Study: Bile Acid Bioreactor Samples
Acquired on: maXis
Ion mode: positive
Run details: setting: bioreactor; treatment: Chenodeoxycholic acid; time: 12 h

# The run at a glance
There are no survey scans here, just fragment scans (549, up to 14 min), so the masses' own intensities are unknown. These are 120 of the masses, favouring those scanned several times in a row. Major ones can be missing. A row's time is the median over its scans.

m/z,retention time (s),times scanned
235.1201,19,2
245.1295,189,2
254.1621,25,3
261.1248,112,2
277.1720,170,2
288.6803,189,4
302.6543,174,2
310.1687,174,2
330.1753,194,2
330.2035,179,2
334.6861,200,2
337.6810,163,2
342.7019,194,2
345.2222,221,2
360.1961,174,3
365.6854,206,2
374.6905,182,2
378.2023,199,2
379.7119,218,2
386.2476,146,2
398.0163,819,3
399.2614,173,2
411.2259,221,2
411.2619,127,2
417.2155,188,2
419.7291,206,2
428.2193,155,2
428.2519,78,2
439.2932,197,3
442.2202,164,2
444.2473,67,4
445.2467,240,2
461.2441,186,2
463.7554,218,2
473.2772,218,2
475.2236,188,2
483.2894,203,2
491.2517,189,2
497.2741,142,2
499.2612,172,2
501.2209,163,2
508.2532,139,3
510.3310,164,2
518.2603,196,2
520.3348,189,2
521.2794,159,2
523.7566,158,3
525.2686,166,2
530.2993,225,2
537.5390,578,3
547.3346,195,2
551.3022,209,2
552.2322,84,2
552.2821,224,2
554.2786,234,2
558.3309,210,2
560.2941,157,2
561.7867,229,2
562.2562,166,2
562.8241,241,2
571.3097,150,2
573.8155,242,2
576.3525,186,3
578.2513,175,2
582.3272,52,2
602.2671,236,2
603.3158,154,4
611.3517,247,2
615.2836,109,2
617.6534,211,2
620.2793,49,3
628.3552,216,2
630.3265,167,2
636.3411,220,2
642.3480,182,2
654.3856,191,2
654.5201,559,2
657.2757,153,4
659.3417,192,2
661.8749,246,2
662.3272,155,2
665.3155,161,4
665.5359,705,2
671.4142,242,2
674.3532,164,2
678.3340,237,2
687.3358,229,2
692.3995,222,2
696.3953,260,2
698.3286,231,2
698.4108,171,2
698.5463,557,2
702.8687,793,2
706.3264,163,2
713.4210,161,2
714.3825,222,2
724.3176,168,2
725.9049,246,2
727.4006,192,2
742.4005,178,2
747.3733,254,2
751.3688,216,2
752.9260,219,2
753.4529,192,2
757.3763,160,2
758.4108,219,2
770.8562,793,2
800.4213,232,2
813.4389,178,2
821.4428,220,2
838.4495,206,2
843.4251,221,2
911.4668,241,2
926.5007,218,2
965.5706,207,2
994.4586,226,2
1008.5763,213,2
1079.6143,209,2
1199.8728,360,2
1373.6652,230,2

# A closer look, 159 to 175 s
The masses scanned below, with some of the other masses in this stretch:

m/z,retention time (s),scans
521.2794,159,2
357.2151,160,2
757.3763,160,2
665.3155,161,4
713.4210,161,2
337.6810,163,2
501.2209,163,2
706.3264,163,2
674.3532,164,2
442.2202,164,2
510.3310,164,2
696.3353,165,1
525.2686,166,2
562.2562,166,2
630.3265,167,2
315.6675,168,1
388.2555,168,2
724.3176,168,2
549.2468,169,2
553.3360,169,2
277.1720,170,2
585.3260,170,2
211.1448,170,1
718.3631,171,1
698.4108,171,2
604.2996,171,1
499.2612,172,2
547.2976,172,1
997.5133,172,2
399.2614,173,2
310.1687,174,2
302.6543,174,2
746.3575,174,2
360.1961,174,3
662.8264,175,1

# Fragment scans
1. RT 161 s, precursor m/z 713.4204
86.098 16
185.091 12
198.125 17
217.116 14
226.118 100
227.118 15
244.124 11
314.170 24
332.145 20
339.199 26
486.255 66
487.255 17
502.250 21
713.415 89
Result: Likely formula C32H56N8O10 ([M+H]+, ion C32H57N8O10+). (p = 0.91). Class: Carboxylic acids and derivatives. This scan alone may not settle the call.
Annotated peaks: 86.098 = C5H12N+; 226.118 = C10H16N3O3+; 244.124 = C5H18N5O6+; 502.250 = C21H36N5O9+; 713.415 = C32H57N8O10+ precursor

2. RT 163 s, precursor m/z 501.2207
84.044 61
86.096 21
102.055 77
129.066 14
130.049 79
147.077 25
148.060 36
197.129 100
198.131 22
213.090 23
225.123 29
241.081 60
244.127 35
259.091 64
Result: Likely formula C21H32N4O10 ([M+H]+, ion C21H33N4O10+). (p = 0.85). Class: Polypeptides.
Annotated peaks: 84.044 = C4H6NO+; 86.096 = C5H12N+; 102.055 = C4H8NO2+; 129.066 = C5H9N2O2+; 130.049 = C5H8NO3+; 147.077 = C5H11N2O3+; 148.060 = C5H10NO4+; 197.129 = C10H17N2O2+; 213.090 = C14H13O2+; 225.123 = C11H17N2O3+; 241.081 = C10H13N2O5+; 244.127 = C10H18N3O4+; 259.091 = C10H15N2O6+
Chance of each structure for C21H32N4O10 [M+H]+: CCC(C)C(NC(=O)C1CCC(=O)N1)C(=O)NC(CCC(=O)O)C(=O)NC(CCC(=O)O)C(=O)O (in silico) 6%; CC(C)CC(NC(=O)C1CCC(=O)N1)C(=O)NC(CCC(=O)O)C(=O)NC(CCC(=O)O)C(=O)O (in silico) 6%; none of these 88%

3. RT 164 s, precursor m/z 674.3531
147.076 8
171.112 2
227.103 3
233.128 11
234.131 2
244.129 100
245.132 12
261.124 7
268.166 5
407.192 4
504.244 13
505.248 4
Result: [M+H]+ of C32H47N7O9; a weak lead is CC(N)C(=O)NC(C(=O)N1CCCC1C(=O)NC(Cc1ccc(O)cc1)C(=O)N1CCCC1C(=O)NC(CCC(N)=O)C(=O)O)C(C)C or something close to it. (p = 0.51).
Annotated peaks: 147.076 = C5H11N2O3+; 233.128 = C13H17N2O2+; 261.124 = C14H17N2O3+

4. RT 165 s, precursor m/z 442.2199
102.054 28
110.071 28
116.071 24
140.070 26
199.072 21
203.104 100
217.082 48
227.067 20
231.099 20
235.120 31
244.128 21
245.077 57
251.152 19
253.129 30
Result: Fragments with one fitting formula: 116.071 C5H10NO2+, 102.054 C4H8NO2+. No confident formula. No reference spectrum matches.

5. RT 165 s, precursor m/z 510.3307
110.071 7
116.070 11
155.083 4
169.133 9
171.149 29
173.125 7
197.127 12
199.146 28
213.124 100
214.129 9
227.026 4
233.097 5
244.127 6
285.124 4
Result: Likely CC(C)C(N)C(=O)NC(C(=O)NC(C(=O)N1CCCC1C(=O)N1CCCC1C(=O)O)C(C)C)C(C)C or a close isomer (C25H43N5O6, [M+H]+). (p = 0.73). Class: Polypeptides.
Annotated peaks: 110.071 = C5H8N3+; 116.070 = C5H10NO2+; 155.083 = C7H11N2O2+; 169.133 = C9H17N2O+; 171.149 = C9H19N2O+; 213.124 = C10H17N2O3+; 233.097 = C17H13O+

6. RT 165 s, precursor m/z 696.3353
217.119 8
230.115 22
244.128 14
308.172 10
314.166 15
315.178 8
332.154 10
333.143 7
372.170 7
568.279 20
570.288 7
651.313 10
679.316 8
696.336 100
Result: Appears at about the same time as scan 3, and together they fit one molecule, C32H47N7O9, as [M+H]+ there and [M+Na]+ here. So this ion is probably C32H47N7NaO9+.
Annotated peaks: 651.313 = C31H44N6NaO8+ (CH3NO lost); 696.336 = C32H47N7NaO9+ precursor

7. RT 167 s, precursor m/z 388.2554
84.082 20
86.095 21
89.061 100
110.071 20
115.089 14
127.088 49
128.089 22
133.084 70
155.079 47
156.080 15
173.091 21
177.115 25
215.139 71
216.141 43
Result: Ion formula C16H38NO9+; adduct and structure open. This scan alone may not settle the call. Some main peaks are unassigned, so the spectrum may be mixed.

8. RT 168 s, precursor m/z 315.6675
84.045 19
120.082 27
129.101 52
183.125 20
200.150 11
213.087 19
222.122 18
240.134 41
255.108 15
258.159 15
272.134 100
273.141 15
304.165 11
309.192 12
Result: Fragments with one fitting formula: 84.045 C4H6NO+. Often a marker: 84.045 (glutamate or glutamine fragment); isomers are possible. No confident formula. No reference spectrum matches.

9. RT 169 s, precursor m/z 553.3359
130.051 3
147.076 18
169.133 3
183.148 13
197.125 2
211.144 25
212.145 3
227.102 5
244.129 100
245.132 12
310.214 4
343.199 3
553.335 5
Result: [M+H]+ of C26H44N6O7; a weak lead is CC(C)CC(N)C(=O)N1CCCC1C(=O)NC(C(=O)N1CCCC1C(=O)NC(CCC(N)=O)C(=O)O)C(C)C or something close to it. (p = 0.54).
Annotated peaks: 147.076 = C5H11N2O3+; 183.148 = C10H19N2O+; 211.144 = C11H19N2O2+; 244.129 = C10H18N3O4+; 553.335 = C26H45N6O7+ precursor

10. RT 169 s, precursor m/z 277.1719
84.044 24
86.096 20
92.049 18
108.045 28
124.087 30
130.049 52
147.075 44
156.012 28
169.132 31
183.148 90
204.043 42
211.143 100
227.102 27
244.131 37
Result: Fragments with one fitting formula: 147.075 C5H11N2O3+, 86.096 C5H12N+. Often a marker: 86.096 (leucine or isoleucine immonium); isomers are possible. No confident formula. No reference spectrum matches.

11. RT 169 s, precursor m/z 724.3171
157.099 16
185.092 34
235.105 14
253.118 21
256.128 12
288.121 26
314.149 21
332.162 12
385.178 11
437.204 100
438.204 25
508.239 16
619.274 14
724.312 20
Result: Likely formula C31H45N7O13 ([M+H]+, ion C31H46N7O13+). (p = 0.88). Class: Polypeptides.
Annotated peaks: 157.099 = C7H13N2O2+; 185.092 = C8H13N2O3+; 619.274 = C28H39N6O10+ (C3H7NO3 lost); 724.312 = C31H46N7O13+ precursor
Chance of each structure for C31H45N7O13 [M+H]+: CC(NC(=O)C(CCC(=O)O)NC(=O)C(N)CO)C(=O)N1CCCC1C(=O)NC(CO)C(=O)NC(Cc1ccccc1)C(=O)NC(CO)C(=O)O (in silico) 16%; CC(NC(=O)C(CO)NC(=O)C(N)CCC(=O)O)C(=O)N1CCCC1C(=O)NC(CO)C(=O)NC(Cc1ccccc1)C(=O)NC(CO)C(=O)O (in silico) 4%; none of these 80%

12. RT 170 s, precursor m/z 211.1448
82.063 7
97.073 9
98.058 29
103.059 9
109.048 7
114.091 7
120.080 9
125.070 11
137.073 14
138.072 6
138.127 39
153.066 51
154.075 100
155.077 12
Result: [M+H]+ of C11H18N2O2; a weak lead is Cyclo(proline-leucine), CC(C)CC1NC(=O)C2CCCN2C1=O or something close to it. (p = 0.66). Class: Carboxylic acids and derivatives.
Annotated peaks: 114.091 = C6H12NO+ (C5H7NO lost); 120.080 = C8H10N+ (C3H9NO2 lost); 125.070 = C6H9N2O+ (C5H10O lost); 137.073 = C7H9N2O+ (C4H10O lost); 138.127 = C9H16N+ (C2H3NO2 lost); 153.066 = C7H9N2O2+ (C4H10 lost)

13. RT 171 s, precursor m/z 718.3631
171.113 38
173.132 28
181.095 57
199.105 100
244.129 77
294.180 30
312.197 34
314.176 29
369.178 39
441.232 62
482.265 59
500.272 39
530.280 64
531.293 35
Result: Likely formula C30H51N7O13 ([M+H]+, ion C30H52N7O13+). This scan alone may not settle the call. (p = 0.88).
Annotated peaks: 171.113 = C8H15N2O2+; 173.132 = C13H17+

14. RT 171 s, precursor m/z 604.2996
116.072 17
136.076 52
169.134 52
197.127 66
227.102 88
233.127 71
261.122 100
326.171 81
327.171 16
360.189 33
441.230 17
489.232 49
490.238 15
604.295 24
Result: Likely beta-casochemotide-1, CC(C)C(NC(=O)C1CCCN1C(=O)C(N)Cc1ccc(O)cc1)C(=O)NC(CCC(=O)O)C(=O)N1CCCC1C(=O)O or a close isomer (C29H41N5O9, [M+H]+). (p = 0.74). Class: Polypeptides.
Annotated peaks: 116.072 = C5H10NO2+; 136.076 = C8H10NO+; 169.134 = C9H17N2O+; 197.127 = C10H17N2O2+; 227.102 = C10H15N2O4+; 233.127 = C13H17N2O2+; 261.122 = C14H17N2O3+; 489.232 = C24H33N4O7+ (C5H9NO2 lost); 604.295 = C29H42N5O9+ precursor

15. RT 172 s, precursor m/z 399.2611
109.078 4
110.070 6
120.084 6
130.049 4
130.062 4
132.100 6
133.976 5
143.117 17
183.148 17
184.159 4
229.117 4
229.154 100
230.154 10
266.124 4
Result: Likely formula C19H34N4O5 ([M+H]+, ion C19H35N4O5+). (p = 0.83).
Annotated peaks: 110.070 = C5H8N3+; 143.117 = C7H15N2O+; 183.148 = C10H19N2O+; 229.117 = C10H17N2O4+ (C9H18N2O lost); 229.154 = C11H21N2O3+ (C8H14N2O2 lost)
Chance of each structure for C19H34N4O5 [M+H]+: CCC(C)C(NC(=O)C1CCCN1C(=O)C(NC(=O)C(C)N)C(C)C)C(=O)O 20%; CCC(C)C(NC(=O)C1CCCN1C(=O)C(NC(=O)CN)C(C)CC)C(=O)O (in silico) 4%; CCC(C)C(NC(=O)C1CCCN1C(=O)C(CC(C)C)NC(=O)CN)C(=O)O (in silico) 3%; none of these 73%

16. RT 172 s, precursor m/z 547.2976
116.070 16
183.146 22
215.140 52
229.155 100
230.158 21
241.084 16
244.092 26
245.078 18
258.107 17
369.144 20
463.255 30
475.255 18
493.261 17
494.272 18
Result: Mass differences fit 3 H2O to 493.261. Fragments with one fitting formula: 116.070 C5H10NO2+. No confident formula. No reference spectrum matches.

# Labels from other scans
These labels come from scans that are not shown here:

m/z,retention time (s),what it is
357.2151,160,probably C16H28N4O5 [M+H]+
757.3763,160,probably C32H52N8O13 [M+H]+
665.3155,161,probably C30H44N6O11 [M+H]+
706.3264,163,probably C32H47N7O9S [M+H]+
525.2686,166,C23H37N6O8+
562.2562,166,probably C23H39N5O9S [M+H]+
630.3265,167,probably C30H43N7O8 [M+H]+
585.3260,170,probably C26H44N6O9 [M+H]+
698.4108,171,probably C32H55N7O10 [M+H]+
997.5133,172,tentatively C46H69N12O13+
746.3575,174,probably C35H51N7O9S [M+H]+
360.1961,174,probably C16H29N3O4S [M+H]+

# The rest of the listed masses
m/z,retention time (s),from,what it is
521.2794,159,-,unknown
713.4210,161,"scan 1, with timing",probably [2M+H]+ of the molecule that gives 357.2151 (C16H28N4O5)
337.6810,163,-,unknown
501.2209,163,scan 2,probably C21H32N4O10 [M+H]+
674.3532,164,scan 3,"tentatively CC(N)C(=O)NC(C(=O)N1CCCC1C(=O)NC(Cc1ccc(O)cc1)C(=O)N1CCCC1C(=O)NC(CCC(N)=O)C(=O)O)C(C)C or an isomer, C32H47N7O9 [M+H]+"
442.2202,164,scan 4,unknown
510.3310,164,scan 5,"likely CC(C)C(N)C(=O)NC(C(=O)NC(C(=O)N1CCCC1C(=O)N1CCCC1C(=O)O)C(C)C)C(C)C or an isomer, C25H43N5O6 [M+H]+"
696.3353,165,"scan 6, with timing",probably [M+Na]+ of the molecule that gives 674.3532 (C32H47N7O9)
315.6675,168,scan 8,unknown
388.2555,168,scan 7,probably C16H38NO9+ (the spectrum may be mixed)
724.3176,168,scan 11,probably C31H45N7O13 [M+H]+
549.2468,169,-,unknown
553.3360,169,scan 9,"tentatively CC(C)CC(N)C(=O)N1CCCC1C(=O)NC(C(=O)N1CCCC1C(=O)NC(CCC(N)=O)C(=O)O)C(C)C or an isomer, C26H44N6O7 [M+H]+"
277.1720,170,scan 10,unknown
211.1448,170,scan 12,"tentatively Cyclo(proline-leucine) or an isomer, C11H18N2O2 [M+H]+"
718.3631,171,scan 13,probably C30H51N7O13 [M+H]+
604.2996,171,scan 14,"likely beta-casochemotide-1 or an isomer, C29H41N5O9 [M+H]+"
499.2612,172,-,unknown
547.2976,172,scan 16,unknown
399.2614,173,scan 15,probably C19H34N4O5 [M+H]+
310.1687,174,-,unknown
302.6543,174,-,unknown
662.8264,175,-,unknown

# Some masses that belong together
- At 160 s, 2 masses probably come from one molecule, C16H28N4O5: 357.2151 [M+H]+ and 713.4210 [2M+H]+.
- At 164 s, 2 masses probably come from one molecule, tentatively CC(N)C(=O)NC(C(=O)N1CCCC1C(=O)NC(Cc1ccc(O)cc1)C(=O)N1CCCC1C(=O)NC(CCC(N)=O)C(=O)O)C(C)C or an isomer (C32H47N7O9): 674.3532 [M+H]+ and 696.3353 [M+Na]+.